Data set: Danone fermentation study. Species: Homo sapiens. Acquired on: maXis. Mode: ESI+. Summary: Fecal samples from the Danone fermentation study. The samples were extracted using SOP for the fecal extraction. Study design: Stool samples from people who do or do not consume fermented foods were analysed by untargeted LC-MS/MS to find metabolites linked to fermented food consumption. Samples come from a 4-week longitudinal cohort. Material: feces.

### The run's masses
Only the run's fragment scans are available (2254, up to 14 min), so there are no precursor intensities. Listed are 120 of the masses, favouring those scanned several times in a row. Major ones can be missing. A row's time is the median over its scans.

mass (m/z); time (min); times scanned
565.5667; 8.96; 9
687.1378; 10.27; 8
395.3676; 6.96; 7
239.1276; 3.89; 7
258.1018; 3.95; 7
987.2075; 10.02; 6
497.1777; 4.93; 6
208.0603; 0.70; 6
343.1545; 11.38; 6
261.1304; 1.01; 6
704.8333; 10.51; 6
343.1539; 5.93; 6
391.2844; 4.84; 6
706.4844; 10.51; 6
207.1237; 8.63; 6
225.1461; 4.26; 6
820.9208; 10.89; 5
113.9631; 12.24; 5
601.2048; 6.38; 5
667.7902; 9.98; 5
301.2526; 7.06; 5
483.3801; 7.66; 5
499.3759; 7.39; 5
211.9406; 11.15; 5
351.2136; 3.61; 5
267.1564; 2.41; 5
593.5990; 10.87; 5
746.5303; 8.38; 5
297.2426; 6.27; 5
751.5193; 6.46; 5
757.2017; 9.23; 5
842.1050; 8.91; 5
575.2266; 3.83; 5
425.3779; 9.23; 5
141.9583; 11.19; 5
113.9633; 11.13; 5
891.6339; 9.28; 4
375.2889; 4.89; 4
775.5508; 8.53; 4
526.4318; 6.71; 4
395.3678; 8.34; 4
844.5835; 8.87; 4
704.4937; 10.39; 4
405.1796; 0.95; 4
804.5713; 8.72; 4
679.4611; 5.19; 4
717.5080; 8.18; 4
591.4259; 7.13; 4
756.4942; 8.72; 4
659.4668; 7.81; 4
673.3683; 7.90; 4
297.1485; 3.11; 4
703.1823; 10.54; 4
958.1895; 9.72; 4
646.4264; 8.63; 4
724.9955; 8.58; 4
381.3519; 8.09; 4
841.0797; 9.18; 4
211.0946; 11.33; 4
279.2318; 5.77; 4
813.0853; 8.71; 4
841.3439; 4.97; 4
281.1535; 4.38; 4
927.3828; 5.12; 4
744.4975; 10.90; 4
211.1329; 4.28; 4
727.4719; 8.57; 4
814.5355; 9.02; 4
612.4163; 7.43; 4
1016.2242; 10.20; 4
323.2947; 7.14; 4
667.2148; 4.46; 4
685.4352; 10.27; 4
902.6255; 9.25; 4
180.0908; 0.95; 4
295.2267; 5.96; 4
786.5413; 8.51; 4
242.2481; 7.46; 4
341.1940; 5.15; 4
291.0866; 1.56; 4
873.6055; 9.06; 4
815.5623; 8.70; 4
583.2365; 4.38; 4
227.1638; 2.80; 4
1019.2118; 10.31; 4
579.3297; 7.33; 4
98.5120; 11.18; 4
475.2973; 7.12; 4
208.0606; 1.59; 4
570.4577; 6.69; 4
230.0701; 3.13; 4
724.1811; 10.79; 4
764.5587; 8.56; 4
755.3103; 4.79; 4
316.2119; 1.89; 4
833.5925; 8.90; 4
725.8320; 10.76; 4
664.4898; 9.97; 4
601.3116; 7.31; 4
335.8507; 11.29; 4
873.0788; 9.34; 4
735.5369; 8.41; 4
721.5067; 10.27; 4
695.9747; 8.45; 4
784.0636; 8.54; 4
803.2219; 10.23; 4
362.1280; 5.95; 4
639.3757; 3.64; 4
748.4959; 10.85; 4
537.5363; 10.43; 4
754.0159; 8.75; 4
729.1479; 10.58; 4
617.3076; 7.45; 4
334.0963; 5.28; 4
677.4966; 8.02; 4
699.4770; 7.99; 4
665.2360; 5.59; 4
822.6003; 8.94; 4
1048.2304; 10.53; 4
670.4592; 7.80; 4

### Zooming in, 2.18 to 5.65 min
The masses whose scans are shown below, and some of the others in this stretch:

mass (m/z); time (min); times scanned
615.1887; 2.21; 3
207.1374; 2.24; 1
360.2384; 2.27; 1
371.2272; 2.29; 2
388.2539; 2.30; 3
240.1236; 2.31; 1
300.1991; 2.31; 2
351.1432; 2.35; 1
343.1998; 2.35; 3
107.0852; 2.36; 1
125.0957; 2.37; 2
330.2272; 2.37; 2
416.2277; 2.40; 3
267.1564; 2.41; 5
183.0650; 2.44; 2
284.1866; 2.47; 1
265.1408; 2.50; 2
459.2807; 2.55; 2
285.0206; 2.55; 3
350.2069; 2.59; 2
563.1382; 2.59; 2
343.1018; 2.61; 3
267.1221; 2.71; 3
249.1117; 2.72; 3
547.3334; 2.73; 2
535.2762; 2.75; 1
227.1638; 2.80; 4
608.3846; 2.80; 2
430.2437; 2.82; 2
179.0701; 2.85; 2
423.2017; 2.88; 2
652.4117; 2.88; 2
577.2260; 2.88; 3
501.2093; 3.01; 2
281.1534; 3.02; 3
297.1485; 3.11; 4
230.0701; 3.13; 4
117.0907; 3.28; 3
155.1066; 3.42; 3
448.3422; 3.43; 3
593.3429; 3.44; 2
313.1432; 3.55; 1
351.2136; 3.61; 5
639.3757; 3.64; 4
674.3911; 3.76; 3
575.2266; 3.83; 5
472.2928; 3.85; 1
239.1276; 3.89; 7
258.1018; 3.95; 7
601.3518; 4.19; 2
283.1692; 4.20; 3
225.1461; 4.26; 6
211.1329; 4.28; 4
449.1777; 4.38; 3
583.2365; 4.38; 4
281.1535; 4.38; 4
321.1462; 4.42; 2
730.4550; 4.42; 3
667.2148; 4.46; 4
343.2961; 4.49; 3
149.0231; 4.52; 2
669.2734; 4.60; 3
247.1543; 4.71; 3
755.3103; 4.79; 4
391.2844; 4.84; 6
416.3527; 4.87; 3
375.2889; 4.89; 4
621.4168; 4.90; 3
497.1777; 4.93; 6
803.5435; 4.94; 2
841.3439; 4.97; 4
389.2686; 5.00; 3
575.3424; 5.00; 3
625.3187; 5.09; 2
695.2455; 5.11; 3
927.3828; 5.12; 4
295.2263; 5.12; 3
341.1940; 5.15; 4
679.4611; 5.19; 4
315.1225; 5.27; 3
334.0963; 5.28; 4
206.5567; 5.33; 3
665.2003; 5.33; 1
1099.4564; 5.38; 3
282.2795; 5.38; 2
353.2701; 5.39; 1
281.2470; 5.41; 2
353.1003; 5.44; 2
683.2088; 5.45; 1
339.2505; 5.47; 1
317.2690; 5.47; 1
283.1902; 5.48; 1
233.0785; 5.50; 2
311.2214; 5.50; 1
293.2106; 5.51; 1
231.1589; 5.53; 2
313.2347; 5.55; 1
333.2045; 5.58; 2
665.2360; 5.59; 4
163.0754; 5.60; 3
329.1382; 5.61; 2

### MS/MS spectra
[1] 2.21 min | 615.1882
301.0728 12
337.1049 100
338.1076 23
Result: No formula scored well. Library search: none.

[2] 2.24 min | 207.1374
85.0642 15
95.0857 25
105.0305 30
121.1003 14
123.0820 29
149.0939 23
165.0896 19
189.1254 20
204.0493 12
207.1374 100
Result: Best ion formula, uncertain: C13H19O2+.

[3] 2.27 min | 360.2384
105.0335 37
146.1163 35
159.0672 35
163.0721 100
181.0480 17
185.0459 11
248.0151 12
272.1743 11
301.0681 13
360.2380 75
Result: Best ion formula, uncertain: C18H34NO6+. The call may need more than this one scan.

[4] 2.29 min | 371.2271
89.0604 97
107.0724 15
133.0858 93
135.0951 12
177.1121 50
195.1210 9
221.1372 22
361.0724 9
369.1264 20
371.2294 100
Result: Best ion formula, uncertain: C16H35O9+.
Annotated peaks: 89.0604 = C4H9O2+; 133.0858 = C6H13O3+; 177.1121 = C8H17O4+ (loss of C8H18O5); 221.1372 = C10H21O5+ (loss of C6H14O4); 371.2294 = C16H35O9+ precursor

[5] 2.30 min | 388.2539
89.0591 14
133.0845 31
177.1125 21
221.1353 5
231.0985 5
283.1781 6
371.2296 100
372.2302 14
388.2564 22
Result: Best ion formula, uncertain: C16H38NO9+. This scan alone may not settle the call.

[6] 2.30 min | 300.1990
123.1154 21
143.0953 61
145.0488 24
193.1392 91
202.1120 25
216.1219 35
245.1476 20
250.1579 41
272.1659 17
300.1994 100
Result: No formula scored well. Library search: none.

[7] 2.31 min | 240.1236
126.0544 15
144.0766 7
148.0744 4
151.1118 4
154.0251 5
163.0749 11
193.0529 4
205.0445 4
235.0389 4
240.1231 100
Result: Best ion formula, uncertain: C12H18NO4+. This scan alone may not settle the call.

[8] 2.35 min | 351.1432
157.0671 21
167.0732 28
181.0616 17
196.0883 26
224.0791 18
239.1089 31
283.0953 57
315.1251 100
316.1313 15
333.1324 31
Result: Losses from the precursor: H2O to 333.1324. No formula scored well. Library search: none.

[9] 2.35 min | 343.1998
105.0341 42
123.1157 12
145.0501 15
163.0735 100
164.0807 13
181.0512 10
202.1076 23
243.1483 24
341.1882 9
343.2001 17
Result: Best ion formula, uncertain: C20H27N2O3+. This scan alone may not settle the call. Some main peaks are unassigned, so the spectrum may be mixed.

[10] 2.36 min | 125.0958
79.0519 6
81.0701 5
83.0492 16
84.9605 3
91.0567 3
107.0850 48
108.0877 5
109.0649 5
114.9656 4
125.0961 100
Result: The ion is C8H13O+.
Annotated peaks: 81.0701 = C6H9+ (loss of C2H4O); 83.0492 = C5H7O+ (loss of C3H6); 107.0850 = C8H11+ (loss of H2O); 109.0649 = C7H9O+ (loss of CH4); 125.0961 = C8H13O+ precursor

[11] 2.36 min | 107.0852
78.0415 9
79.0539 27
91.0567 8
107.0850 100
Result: The ion is C8H11+.
Annotated peaks: 79.0539 = C6H7+ (loss of C2H4); 107.0850 = C8H11+ precursor

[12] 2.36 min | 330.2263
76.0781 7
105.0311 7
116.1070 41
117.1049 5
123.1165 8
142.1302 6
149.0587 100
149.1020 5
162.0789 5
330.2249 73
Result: Best ion formula, uncertain: C17H32NO5+. This scan alone may not settle the call.
Annotated peaks: 116.1070 = C6H14NO+; 123.1165 = C9H15+; 149.0587 = C9H9O2+; 330.2249 = C17H32NO5+ precursor

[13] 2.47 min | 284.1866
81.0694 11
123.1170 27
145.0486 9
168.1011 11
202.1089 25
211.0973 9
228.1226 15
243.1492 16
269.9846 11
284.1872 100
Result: Small ions: 123.1170 C9H15+, 81.0694 C6H9+. No formula scored well. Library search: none.

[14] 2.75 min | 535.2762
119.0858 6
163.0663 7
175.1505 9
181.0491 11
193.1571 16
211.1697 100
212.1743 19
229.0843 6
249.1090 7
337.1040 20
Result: The ion is C25H43O12+.
Annotated peaks: 119.0858 = C9H11+; 181.0491 = C9H9O4+; 211.1697 = C13H23O2+; 229.0843 = C14H13O3+

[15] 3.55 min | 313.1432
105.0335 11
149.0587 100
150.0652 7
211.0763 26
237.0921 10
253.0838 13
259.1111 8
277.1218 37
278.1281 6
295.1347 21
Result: The ion is C19H21O4+.
Annotated peaks: 105.0335 = C7H5O+; 149.0587 = C9H9O2+ (loss of C10H12O2); 211.0763 = C14H11O2+ (loss of C5H10O2); 237.0921 = C16H13O2+ (loss of C3H8O2); 259.1111 = C19H15O+ (loss of 3 H2O); 277.1218 = C19H17O2+ (loss of 2 H2O)

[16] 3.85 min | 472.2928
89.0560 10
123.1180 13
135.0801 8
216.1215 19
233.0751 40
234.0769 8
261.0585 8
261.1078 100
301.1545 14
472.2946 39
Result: No formula scored well. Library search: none.

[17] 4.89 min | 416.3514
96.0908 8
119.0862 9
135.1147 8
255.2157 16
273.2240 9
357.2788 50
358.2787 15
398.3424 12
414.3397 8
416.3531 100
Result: [M+H]+ of C27H45NO2; best candidate, uncertain: Tomatidine, CC1CCC2(NC1)OC1CC3C4CCC5CC(O)CCC5(C)C4CCC3(C)C1C2C.

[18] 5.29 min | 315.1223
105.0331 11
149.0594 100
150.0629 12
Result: [M+H]+ of C18H18O5; best candidate, uncertain: Diethylene glycol dibenzoate, O=C(OCCOCCOC(=O)c1ccccc1)c1ccccc1.
Possible structures for C18H18O5 [M+H]+ (probability): Diethylene glycol dibenzoate, O=C(OCCOCCOC(=O)c1ccccc1)c1ccccc1 0.62; not listed 0.38
Annotated peaks: 105.0331 = C7H5O+; 149.0594 = C9H9O2+ (loss of C9H10O3)

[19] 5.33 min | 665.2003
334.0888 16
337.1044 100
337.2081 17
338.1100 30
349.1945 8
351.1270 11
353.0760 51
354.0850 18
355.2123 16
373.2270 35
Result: Tentative formulas, best first: C26H37N2O18+ 0.13. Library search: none.

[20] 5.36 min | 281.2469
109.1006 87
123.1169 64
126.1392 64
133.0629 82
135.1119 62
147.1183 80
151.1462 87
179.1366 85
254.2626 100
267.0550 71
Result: Best ion formula, uncertain: C18H33O2+. Some main peaks are unassigned, so the spectrum may be mixed.

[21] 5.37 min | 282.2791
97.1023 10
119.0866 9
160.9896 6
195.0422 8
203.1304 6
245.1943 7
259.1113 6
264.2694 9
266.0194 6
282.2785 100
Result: Best ion formula, uncertain: C18H36NO+.

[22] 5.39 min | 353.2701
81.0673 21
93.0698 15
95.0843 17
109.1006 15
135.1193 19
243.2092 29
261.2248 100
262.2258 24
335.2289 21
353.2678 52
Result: Best ion formula, uncertain: C21H37O4+. Some main peaks are unassigned, so the spectrum may be mixed.

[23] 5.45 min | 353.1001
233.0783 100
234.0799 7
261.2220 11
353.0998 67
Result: C18H18NaO6+; most likely C18H18O6 as [M+Na]+. No structure assigned.
Possible structures for C18H18O6 [M+Na]+ (probability): O=C(OCCOCCOC(=O)c1ccccc1O)c1ccccc1 (in silico) 0.19; not listed 0.81
Annotated peaks: 233.0783 = C11H14NaO4+ (loss of C7H4O2); 353.0998 = C18H18NaO6+ precursor

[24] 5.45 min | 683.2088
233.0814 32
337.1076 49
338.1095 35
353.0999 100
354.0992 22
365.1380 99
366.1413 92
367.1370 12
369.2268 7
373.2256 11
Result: Comes out with scan 23, and the two masses fit one molecule, C18H18O6, as [M+Na]+ there and [2M+Na]+ here. That would make the ion C36H36NaO12+.
Annotated peaks: 233.0814 = C13H13O4+; 337.1076 = C20H17O5+; 338.1095 = C27H14+•; 354.0992 = C25H15NaO+•; 365.1380 = C22H21O5+

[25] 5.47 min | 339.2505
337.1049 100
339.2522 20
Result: Best ion formula, uncertain: C18H36NaO4+. Some main peaks are unassigned, so the spectrum may be mixed.

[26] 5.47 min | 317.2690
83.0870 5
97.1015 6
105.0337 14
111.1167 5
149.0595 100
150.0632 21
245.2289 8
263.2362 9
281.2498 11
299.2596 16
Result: C18H37O4+; most likely C18H36O4 as [M+H]+. No structure assigned.

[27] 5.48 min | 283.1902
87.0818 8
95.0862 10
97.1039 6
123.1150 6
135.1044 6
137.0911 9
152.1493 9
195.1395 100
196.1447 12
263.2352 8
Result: Small ions: 95.0862 C7H11+. No formula scored well. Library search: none.

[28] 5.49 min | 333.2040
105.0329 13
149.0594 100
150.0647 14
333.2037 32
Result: C20H29O4+; most likely C20H28O4 as [M+H]+. No structure assigned. This scan alone may not settle the call.
Annotated peaks: 105.0329 = C7H5O+; 149.0594 = C9H9O2+ (loss of C11H20O2); 333.2037 = C20H29O4+ precursor

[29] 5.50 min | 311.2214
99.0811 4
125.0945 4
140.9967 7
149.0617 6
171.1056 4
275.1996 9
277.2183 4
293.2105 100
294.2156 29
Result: C18H31O4+; most likely C18H30O4 as [M+H]+. No structure assigned.
Possible structures for C18H30O4 [M+H]+ (probability): Plymuthipyranone B, CCCCCCCCCC1CC(=O)C(=C(O)CCC)C(=O)O1 0.14; 3-(1-hydroxyoctylidene)-6-pentyloxane-2,4-dione, CCCCCCCC(O)=C1C(=O)CC(CCCCC)OC1=O 0.04; not listed 0.82
Annotated peaks: 99.0811 = C6H11O+; 275.1996 = C18H27O2+ (loss of 2 H2O); 293.2105 = C18H29O3+ (loss of H2O)

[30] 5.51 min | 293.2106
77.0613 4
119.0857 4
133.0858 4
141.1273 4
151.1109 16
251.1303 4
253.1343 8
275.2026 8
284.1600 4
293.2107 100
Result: The ion is C18H29O3+.

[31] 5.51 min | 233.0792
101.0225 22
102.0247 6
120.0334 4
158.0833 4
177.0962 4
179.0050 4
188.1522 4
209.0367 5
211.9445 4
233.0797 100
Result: Best ion formula, uncertain: C11H14NaO4+. This scan alone may not settle the call.

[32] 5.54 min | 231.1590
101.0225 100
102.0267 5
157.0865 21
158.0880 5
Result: [M+H]+ of C12H22O4; best candidate, uncertain: Dibutyl succinate, CCCCOC(=O)CCC(=O)OCCCC. This scan alone may not settle the call.
Possible structures for C12H22O4 [M+H]+ (probability): Dibutyl succinate, CCCCOC(=O)CCC(=O)OCCCC 0.69; Diisobutyl succinate, CC(C)COC(=O)CCC(=O)OCC(C)C 0.04; not listed 0.27
Annotated peaks: 101.0225 = C4H5O3+ (loss of C8H18O); 157.0865 = C8H13O3+ (loss of C4H10O)

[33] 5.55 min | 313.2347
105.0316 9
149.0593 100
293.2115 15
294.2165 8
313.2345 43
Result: The ion is C16H34NaO4+. Another ion of the same compound would help confirm this.

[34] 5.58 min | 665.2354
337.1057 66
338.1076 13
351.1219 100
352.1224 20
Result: Tentative formulas, best first: C37H38NaO10+ 0.09. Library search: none.

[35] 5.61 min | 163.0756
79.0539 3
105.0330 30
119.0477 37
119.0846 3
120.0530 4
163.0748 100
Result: C10H11O2+; most likely C10H10O2 as [M+H]+. No structure assigned.

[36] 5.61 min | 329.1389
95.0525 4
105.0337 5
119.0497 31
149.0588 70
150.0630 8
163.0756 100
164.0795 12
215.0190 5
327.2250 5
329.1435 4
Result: C19H21O5+; most likely C19H20O5 as [M+H]+. No structure assigned. This scan alone may not settle the call.
Annotated peaks: 105.0337 = C7H5O+; 119.0497 = C8H7O+; 149.0588 = C9H9O2+ (loss of C10H12O3); 163.0756 = C10H11O2+ (loss of C9H10O3)

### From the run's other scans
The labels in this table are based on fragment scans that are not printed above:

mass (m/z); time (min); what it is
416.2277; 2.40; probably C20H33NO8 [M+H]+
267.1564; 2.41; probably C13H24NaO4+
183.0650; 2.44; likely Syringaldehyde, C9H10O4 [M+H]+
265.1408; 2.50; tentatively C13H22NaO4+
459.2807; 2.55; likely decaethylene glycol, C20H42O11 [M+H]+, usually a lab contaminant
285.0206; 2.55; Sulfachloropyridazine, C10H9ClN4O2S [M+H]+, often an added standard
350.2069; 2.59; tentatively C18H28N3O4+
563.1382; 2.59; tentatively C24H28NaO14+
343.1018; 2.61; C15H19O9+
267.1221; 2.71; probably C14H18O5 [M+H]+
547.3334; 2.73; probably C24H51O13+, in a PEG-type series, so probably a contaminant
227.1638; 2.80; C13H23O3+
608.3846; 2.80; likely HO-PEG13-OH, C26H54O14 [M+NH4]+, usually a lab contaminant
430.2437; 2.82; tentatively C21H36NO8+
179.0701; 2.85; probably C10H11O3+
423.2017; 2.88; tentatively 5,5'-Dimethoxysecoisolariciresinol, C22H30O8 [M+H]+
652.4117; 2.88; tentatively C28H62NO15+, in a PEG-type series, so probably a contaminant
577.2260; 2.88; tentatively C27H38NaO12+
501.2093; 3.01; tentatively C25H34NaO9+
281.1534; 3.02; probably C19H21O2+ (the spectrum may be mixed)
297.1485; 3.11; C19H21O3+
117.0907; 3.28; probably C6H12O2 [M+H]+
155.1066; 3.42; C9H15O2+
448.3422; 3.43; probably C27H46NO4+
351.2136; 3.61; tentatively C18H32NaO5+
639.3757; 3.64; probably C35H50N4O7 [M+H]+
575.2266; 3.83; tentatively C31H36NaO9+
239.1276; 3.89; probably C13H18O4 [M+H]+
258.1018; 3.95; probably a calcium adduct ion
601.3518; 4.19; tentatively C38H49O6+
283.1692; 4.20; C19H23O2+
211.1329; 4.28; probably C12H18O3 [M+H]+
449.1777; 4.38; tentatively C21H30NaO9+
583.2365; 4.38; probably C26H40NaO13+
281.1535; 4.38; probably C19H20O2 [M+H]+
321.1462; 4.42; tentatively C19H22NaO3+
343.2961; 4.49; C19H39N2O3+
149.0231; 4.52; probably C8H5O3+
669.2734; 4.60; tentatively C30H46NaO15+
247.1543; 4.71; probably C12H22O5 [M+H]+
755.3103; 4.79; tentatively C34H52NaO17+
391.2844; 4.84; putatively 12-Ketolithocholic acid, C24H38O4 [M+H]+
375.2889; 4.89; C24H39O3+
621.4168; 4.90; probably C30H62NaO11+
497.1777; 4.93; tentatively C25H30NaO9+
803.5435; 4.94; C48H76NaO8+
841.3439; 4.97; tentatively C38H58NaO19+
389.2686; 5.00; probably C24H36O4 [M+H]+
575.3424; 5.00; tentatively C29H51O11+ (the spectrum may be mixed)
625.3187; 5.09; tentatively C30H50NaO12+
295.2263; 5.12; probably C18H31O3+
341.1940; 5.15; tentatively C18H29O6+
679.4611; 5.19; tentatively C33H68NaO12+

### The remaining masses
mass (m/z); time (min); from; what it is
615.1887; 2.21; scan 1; unknown
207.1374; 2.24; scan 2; tentatively C13H19O2+
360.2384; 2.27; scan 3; tentatively C18H34NO6+
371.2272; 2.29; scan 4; tentatively C16H35O9+, in a PEG-type series, so probably a contaminant
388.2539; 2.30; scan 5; tentatively C16H38NO9+
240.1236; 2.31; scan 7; tentatively C12H18NO4+
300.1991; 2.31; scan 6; unknown
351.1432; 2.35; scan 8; unknown
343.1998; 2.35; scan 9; tentatively C20H27N2O3+ (the spectrum may be mixed)
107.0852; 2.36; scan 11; C8H11+
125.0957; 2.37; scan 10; C8H13O+
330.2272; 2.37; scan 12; tentatively C17H32NO5+
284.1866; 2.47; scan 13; unknown
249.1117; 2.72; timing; probably [M+H-H2O]+ of the molecule that gives 267.1221 (C14H18O5)
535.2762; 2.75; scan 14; C25H43O12+
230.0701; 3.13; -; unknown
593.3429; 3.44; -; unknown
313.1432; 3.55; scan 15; C19H21O4+
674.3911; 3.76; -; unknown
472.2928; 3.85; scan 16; unknown
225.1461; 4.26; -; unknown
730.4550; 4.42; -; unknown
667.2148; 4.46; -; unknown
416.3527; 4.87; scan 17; tentatively Tomatidine, C27H45NO2 [M+H]+
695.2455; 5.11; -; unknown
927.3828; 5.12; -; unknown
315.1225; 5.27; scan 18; tentatively Diethylene glycol dibenzoate, C18H18O5 [M+H]+, usually a lab contaminant
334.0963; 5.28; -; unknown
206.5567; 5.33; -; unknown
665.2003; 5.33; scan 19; unknown
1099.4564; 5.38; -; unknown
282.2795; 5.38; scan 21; tentatively C18H36NO+
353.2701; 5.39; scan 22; tentatively C21H37O4+ (the spectrum may be mixed)
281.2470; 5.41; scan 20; tentatively C18H33O2+ (the spectrum may be mixed)
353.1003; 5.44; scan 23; probably C18H18O6 [M+Na]+
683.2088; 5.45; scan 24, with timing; probably [2M+Na]+ of the molecule that gives 353.1003 (C18H18O6)
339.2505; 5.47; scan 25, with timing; probably [M+Na]+ of the molecule that gives 317.2690 (C18H36O4)
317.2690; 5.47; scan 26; probably C18H36O4 [M+H]+
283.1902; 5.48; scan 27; unknown
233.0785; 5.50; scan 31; tentatively C11H14NaO4+
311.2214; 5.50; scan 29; probably C18H30O4 [M+H]+
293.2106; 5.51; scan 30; probably C18H29O3+
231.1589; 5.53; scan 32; tentatively Dibutyl succinate, C12H22O4 [M+H]+, usually a lab contaminant
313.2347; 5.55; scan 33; probably C16H34NaO4+
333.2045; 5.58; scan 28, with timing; probably C20H28O4 [M+H]+, though it may just be [M+Na]+ of the molecule that gives 311.2214 (C18H30O4)
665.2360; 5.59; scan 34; unknown
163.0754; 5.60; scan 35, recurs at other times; probably C10H10O2 [M+H]+ (perhaps background, or a peak's tail)
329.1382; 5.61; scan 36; probably C19H20O5 [M+H]+

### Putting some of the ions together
- At 2.71 min, 2 masses probably come from one molecule, C14H18O5: 267.1221 [M+H]+ and 249.1117 [M+H-H2O]+.
- At 5.44 min, 2 masses probably come from one molecule, C18H18O6: 353.1003 [M+Na]+ and 683.2088 [2M+Na]+.
- At 5.47 min, 2 masses probably come from one molecule, C18H36O4: 317.2690 [M+H]+ and 339.2505 [M+Na]+.